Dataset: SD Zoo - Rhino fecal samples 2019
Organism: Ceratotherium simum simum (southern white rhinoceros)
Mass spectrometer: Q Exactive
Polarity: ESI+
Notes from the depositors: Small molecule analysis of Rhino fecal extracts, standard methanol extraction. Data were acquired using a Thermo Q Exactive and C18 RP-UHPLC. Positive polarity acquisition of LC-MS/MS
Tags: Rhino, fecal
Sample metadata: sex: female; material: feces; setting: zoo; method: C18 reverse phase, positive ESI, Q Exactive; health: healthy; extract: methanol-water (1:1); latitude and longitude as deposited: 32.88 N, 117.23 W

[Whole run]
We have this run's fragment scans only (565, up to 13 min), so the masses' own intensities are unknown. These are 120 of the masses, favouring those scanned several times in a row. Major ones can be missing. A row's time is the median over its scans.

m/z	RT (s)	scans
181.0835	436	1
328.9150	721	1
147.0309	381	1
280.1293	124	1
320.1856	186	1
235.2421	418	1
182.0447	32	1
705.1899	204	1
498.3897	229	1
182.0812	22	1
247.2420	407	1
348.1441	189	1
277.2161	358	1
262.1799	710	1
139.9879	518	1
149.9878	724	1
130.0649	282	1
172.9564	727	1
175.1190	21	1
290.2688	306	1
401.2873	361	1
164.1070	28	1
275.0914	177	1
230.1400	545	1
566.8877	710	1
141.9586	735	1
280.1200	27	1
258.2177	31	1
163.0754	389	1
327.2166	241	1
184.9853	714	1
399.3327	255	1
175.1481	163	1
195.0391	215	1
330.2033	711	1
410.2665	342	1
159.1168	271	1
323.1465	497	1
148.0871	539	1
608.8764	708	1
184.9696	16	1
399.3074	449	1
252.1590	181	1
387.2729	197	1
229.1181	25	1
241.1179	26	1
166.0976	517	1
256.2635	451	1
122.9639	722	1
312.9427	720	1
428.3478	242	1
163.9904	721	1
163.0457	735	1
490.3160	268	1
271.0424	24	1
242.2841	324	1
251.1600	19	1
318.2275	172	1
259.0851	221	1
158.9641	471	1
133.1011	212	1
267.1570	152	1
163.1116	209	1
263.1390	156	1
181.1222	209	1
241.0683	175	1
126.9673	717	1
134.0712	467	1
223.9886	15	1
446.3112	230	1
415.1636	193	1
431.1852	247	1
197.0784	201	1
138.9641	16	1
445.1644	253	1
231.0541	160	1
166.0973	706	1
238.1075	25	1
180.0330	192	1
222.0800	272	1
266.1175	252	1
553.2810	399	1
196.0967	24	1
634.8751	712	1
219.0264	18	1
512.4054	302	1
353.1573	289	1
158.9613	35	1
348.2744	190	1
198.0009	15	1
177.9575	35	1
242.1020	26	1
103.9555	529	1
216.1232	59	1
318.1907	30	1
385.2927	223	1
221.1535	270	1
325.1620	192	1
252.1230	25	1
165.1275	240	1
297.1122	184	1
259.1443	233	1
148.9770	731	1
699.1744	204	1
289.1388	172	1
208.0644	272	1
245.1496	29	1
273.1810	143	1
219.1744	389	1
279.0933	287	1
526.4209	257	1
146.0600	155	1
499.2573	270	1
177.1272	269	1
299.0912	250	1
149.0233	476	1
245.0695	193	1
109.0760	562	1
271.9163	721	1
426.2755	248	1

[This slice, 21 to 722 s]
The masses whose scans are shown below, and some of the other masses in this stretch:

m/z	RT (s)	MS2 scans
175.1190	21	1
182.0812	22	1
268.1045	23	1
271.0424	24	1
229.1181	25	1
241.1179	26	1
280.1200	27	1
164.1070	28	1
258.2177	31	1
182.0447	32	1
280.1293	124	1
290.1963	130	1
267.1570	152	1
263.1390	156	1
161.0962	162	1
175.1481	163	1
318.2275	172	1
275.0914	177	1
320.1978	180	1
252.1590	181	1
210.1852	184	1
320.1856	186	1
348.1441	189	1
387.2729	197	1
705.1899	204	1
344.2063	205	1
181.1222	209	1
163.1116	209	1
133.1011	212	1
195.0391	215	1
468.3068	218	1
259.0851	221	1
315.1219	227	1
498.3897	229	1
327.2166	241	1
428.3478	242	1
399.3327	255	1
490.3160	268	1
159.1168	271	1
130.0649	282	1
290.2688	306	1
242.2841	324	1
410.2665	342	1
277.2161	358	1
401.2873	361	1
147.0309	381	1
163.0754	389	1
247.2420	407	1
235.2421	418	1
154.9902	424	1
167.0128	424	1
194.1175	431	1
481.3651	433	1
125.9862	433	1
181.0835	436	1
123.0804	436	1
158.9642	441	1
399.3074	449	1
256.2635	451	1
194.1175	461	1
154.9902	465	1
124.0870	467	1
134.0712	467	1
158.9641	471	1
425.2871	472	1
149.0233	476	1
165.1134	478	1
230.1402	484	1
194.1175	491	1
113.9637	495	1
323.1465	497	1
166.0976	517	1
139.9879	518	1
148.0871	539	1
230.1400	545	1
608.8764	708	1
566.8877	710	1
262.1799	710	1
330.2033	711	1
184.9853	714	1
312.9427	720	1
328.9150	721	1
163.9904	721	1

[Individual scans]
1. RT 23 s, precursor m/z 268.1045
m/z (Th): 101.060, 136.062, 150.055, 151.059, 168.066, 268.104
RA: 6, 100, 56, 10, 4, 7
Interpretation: Likely Adenosine, Nc1ncnc2c1ncn2C1OC(CO)C(O)C1O (C10H13N5O4, [M+H]+). (p = 0.75). Likely class: Purine nucleosides.
Possible structures for C10H13N5O4 [M+H]+ (probability): Adenosine, Nc1ncnc2c1ncn2C1OC(CO)C(O)C1O, p=75%; none of these, p=25%
Peak assignments: m/z 268.104 precursor; m/z 168.066 C8H10NO3+; m/z 150.055 C8H8NO2+; m/z 136.062 C5H6N5+ protonated adenine; m/z 101.060 C5H9O2+

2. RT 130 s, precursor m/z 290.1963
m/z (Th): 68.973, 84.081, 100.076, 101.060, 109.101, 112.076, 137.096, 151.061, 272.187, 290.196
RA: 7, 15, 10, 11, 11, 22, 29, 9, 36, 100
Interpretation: C14H28NO5+; most likely C14H27NO5 as [M+H]+. No structure assigned. (p = 0.95).
Peak assignments: m/z 290.196 precursor; m/z 151.061 C5H11O5+; m/z 137.096 C9H13O+; m/z 112.076 C6H10NO+; m/z 109.101 C8H13+; m/z 101.060 C5H9O2+; m/z 100.076 C5H10NO+; m/z 84.081 C5H10N+

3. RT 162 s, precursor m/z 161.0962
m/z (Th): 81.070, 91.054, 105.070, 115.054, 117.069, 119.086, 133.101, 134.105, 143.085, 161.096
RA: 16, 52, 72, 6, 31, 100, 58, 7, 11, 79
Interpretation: Ion formula C11H13O+; adduct and structure open. (p = 1.00).
Peak assignments: m/z 161.096 precursor; m/z 143.085 C11H11+ (loss of H2O); m/z 133.101 C10H13+ (loss of CO); m/z 119.086 C9H11+ (loss of C2H2O); m/z 117.069 C9H9+ (loss of C2H4O); m/z 115.054 C9H7+ (loss of C2H6O); m/z 105.070 C8H9+ (loss of C3H4O); m/z 91.054 C7H7+ (loss of C4H6O); m/z 81.070 C6H9+ (loss of C5H4O)

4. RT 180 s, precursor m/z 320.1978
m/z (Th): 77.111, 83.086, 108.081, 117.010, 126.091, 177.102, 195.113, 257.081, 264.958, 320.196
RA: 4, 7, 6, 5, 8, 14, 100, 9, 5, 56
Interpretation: Small ions: 126.091 C7H12NO+, 108.081 C7H10N+, 83.086 C6H11+. Tentative formulas, best first: C17H26N3O3+, score 0.10.

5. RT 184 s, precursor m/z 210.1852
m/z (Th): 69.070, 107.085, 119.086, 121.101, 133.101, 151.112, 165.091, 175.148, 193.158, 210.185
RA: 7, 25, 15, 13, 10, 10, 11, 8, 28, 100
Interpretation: Ion formula C13H24NO+; adduct and structure open. (p = 0.99).
Peak assignments: m/z 210.185 precursor; m/z 193.158 C13H21O+ (loss of NH3); m/z 175.148 C13H19+ (loss of H2O + NH3); m/z 151.112 C10H15O+ (loss of C3H9N); m/z 133.101 C10H13+; m/z 121.101 C9H13+ (loss of C4H11NO); m/z 107.085 C8H11+; m/z 69.070 C5H9+

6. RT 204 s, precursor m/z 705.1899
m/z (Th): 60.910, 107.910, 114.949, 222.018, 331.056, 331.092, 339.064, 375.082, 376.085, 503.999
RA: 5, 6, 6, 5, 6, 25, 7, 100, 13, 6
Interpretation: Tentative formulas, best first: C33H34N2NaO14+, score 0.37.

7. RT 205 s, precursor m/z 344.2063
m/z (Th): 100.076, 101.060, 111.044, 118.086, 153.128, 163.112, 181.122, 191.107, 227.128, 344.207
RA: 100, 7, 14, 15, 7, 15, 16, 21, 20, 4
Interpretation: C17H30NO6+; most likely C17H29NO6 as [M+H]+. No structure assigned. (p = 0.73).
Peak assignments: m/z 344.207 precursor; m/z 227.128 C12H19O4+; m/z 181.122 C11H17O2+; m/z 163.112 C11H15O+; m/z 153.128 C10H17O+; m/z 118.086 C5H12NO2+; m/z 111.044 C6H7O2+; m/z 101.060 C5H9O2+; m/z 100.076 C5H10NO+

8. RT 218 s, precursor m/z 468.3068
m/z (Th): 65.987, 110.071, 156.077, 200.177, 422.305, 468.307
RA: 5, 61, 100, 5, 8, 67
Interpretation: C24H42N3O6+; most likely C24H41N3O6 as [M+H]+. No structure assigned. (p = 0.96).
Peak assignments: m/z 468.307 precursor; m/z 200.177 C10H22N3O+; m/z 156.077 C6H10N3O2+; m/z 110.071 C5H8N3+

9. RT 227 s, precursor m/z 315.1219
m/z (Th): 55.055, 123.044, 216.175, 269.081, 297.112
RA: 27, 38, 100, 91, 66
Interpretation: Ion formula C18H19O5+; adduct and structure open. This scan alone may not settle the call. (p = 0.91).
Peak assignments: m/z 297.112 C18H17O4+ (loss of H2O); m/z 269.081 C16H13O4+ (loss of C2H6O); m/z 123.044 C7H7O2+; m/z 55.055 C4H7+

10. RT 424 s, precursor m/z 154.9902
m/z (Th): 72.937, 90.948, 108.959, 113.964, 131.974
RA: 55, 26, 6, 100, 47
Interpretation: Reads as inorganic or metal-containing ion. (p = 0.80)

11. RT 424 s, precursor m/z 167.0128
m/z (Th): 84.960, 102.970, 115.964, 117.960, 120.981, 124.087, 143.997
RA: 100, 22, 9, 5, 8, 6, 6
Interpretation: Reads as inorganic or metal-containing ion. (p = 0.80)

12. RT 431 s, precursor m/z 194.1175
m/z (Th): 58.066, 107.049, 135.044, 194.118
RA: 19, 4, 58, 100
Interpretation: Tentatively (4-carboxyphenyl)methyl-trimethylazanium, C[N+](C)(C)Cc1ccc(C(=O)O)cc1 (C11H16NO2, [M]+). (p = 0.58).
Possible structures for C11H16NO2 [M]+ (probability): (4-carboxyphenyl)methyl-trimethylazanium, C[N+](C)(C)Cc1ccc(C(=O)O)cc1, p=58%; (3-carboxyphenyl)methyl-trimethylazanium, C[N+](C)(C)Cc1cccc(C(=O)O)c1, p=6%; none of these, p=36%
Peak assignments: m/z 194.118 precursor; m/z 135.044 C8H7O2+ (loss of C3H9N); m/z 107.049 C7H7O+ (loss of C4H9NO); m/z 58.066 C3H8N+

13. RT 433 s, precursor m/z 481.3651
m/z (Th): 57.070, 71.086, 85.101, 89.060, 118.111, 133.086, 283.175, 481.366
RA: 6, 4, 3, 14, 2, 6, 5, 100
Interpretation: Tentative formulas, best first: C25H54O6P+, score 0.68. If right, neutral C25H53O6P, [M+H]+. Under C25H54O6P+: assigned ions: 85.101 C6H13+, 71.086 C5H11+, 57.070 C4H9+.

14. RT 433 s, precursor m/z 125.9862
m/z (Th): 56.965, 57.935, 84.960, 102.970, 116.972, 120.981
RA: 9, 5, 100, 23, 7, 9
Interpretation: Reads as inorganic or metal-containing ion. (p = 0.80)

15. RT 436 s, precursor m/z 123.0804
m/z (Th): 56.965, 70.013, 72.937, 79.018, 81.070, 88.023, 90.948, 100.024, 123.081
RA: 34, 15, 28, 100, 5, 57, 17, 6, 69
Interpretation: C8H11O+; most likely C8H10O as [M+H]+. No structure assigned.

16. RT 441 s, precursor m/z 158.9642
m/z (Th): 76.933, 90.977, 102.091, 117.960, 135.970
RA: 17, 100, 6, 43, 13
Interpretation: Reads as salt cluster ion. (p = 0.80)

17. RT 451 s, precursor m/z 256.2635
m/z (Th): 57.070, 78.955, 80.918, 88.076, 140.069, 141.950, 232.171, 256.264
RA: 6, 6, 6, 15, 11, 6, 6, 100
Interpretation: C16H34NO+; most likely C16H33NO as [M+H]+. No structure assigned.

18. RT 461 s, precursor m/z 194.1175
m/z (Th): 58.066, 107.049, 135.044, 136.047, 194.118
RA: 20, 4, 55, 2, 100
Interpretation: Tentatively (4-carboxyphenyl)methyl-trimethylazanium, C[N+](C)(C)Cc1ccc(C(=O)O)cc1 (C11H16NO2, [M]+). (p = 0.58).
Possible structures for C11H16NO2 [M]+ (probability): (4-carboxyphenyl)methyl-trimethylazanium, C[N+](C)(C)Cc1ccc(C(=O)O)cc1, p=58%; (3-carboxyphenyl)methyl-trimethylazanium, C[N+](C)(C)Cc1cccc(C(=O)O)c1, p=6%; none of these, p=36%
Peak assignments: m/z 194.118 precursor; m/z 135.044 C8H7O2+ (loss of C3H9N); m/z 107.049 C7H7O+ (loss of C4H9NO); m/z 58.066 C3H8N+

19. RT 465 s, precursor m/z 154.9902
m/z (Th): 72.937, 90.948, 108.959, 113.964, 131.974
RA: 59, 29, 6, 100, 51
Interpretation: Reads as inorganic or metal-containing ion. (p = 0.80)

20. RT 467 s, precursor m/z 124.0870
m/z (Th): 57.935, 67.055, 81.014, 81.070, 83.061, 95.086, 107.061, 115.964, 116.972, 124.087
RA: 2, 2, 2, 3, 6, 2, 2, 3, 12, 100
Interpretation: Ion formula C6H10N3+; adduct and structure open.

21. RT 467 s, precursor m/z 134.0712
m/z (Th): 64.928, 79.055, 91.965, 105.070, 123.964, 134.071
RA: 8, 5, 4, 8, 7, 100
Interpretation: Tentative composition C7H8N3+. This scan alone may not settle the call.

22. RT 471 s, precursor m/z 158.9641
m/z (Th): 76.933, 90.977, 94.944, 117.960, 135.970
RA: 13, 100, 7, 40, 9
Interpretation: Reads as salt cluster ion. (p = 0.80)

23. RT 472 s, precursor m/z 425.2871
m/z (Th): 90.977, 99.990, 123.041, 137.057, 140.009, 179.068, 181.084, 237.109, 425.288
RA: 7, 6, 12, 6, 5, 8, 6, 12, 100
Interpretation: Tentative composition C22H42NaO6+. This scan alone may not settle the call. (p = 0.90).
Possible structures for C22H42O6 [M+Na]+ (probability): Span 40, CCCCCCCCCCCCCCCC(=O)OCC(O)C1OCC(O)C1O, p=28%; none of these, p=72%
Peak assignments: m/z 425.288 precursor; m/z 237.109 C11H18NaO4+; m/z 181.084 C8H14NaO3+; m/z 179.068 C8H12NaO3+; m/z 137.057 C6H10NaO2+; m/z 123.041 C5H8NaO2+

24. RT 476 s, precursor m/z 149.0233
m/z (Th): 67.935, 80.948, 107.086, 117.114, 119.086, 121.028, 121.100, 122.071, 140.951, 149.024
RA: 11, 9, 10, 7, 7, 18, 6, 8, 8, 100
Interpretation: Tentative composition C8H5O3+.

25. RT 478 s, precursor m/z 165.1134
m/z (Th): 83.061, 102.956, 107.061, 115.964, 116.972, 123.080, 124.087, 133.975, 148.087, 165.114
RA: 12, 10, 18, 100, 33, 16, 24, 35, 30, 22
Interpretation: Tentative composition C8H13N4+. Much of the strong signal is not assigned to this ion.

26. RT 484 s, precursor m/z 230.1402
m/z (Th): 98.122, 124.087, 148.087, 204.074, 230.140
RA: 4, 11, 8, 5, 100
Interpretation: Ion formula C12H16N5+; adduct and structure open. This scan alone may not settle the call. (p = 0.98).
Peak assignments: m/z 230.140 precursor; m/z 148.087 C8H10N3+ (loss of C4H6N2); m/z 124.087 C6H10N3+

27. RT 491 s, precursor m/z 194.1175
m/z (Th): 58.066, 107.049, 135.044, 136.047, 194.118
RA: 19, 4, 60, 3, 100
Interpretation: Tentatively (4-carboxyphenyl)methyl-trimethylazanium, C[N+](C)(C)Cc1ccc(C(=O)O)cc1 (C11H16NO2, [M]+). (p = 0.58).
Possible structures for C11H16NO2 [M]+ (probability): (4-carboxyphenyl)methyl-trimethylazanium, C[N+](C)(C)Cc1ccc(C(=O)O)cc1, p=58%; (3-carboxyphenyl)methyl-trimethylazanium, C[N+](C)(C)Cc1cccc(C(=O)O)c1, p=6%; none of these, p=36%
Peak assignments: m/z 194.118 precursor; m/z 135.044 C8H7O2+ (loss of C3H9N); m/z 107.049 C7H7O+ (loss of C4H9NO); m/z 58.066 C3H8N+

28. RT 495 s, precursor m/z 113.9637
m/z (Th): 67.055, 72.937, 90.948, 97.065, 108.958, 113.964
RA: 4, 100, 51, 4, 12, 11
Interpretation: Probably not a sample metabolite as such: iron adduct ion, FeC2H4NO+. (p = 0.97)

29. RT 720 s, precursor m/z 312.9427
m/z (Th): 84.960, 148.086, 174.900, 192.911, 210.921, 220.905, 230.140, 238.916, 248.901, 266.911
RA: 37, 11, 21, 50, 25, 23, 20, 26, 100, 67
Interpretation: Reads as inorganic or metal-containing ion. (p = 0.80)

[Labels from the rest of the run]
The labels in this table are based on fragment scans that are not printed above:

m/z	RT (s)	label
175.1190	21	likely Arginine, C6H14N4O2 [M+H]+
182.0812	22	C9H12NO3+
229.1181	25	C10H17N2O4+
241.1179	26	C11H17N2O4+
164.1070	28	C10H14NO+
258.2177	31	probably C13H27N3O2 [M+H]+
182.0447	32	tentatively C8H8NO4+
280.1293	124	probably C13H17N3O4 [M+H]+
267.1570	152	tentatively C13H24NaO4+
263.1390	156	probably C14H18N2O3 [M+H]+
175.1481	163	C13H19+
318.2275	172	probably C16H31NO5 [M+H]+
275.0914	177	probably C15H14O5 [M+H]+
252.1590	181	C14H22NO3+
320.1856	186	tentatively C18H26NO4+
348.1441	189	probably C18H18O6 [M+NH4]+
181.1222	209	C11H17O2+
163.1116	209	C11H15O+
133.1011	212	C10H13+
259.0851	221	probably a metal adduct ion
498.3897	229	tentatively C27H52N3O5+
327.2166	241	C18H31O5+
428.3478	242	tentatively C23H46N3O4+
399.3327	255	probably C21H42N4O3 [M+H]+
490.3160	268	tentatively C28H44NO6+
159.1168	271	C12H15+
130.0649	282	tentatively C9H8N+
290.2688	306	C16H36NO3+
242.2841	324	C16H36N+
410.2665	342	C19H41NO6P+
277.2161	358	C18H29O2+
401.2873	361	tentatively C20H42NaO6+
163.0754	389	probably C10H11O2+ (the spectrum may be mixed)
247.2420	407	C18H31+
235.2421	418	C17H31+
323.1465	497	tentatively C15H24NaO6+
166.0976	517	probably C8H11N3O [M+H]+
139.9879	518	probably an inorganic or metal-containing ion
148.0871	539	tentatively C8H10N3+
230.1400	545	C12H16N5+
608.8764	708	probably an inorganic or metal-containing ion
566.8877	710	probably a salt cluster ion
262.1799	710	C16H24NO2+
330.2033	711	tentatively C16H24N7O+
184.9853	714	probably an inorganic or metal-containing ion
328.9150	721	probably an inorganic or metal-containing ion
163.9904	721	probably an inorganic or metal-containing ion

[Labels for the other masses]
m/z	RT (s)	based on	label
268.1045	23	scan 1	likely Adenosine, C10H13N5O4 [M+H]+
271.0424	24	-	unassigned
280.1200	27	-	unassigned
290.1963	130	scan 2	probably C14H27NO5 [M+H]+
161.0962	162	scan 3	C11H13O+
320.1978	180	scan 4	unassigned
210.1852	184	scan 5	C13H24NO+
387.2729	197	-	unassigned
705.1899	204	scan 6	unassigned
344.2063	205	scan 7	probably C17H29NO6 [M+H]+
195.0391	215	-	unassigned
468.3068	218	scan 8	probably C24H41N3O6 [M+H]+
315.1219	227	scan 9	probably C18H19O5+
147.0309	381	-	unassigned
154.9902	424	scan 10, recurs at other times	probably an inorganic or metal-containing ion (perhaps background, or a peak's tail)
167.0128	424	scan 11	probably an inorganic or metal-containing ion
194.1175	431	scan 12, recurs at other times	tentatively (4-carboxyphenyl)methyl-trimethylazanium, C11H16NO2 [M]+, usually a lab contaminant (perhaps background, or a peak's tail)
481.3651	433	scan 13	unassigned
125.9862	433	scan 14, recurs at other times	probably an inorganic or metal-containing ion (perhaps background, or a peak's tail)
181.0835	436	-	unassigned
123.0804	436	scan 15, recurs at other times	probably C8H10O [M+H]+ (perhaps background, or a peak's tail)
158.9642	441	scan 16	probably a salt cluster ion
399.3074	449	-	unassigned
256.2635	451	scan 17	probably C16H33NO [M+H]+
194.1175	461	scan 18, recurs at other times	tentatively (4-carboxyphenyl)methyl-trimethylazanium, C11H16NO2 [M]+, usually a lab contaminant (perhaps background, or a peak's tail)
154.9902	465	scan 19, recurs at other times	probably an inorganic or metal-containing ion (perhaps background, or a peak's tail)
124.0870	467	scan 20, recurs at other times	probably C6H10N3+ (perhaps background, or a peak's tail)
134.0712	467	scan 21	tentatively C7H8N3+
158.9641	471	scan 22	probably a salt cluster ion
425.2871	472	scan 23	tentatively C22H42NaO6+
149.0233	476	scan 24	tentatively C8H5O3+
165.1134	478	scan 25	tentatively C8H13N4+ (the spectrum may be mixed)
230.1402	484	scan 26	probably C12H16N5+
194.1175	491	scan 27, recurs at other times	tentatively (4-carboxyphenyl)methyl-trimethylazanium, C11H16NO2 [M]+, usually a lab contaminant (perhaps background, or a peak's tail)
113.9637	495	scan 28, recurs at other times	probably an iron adduct ion (perhaps background, or a peak's tail)
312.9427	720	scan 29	probably an inorganic or metal-containing ion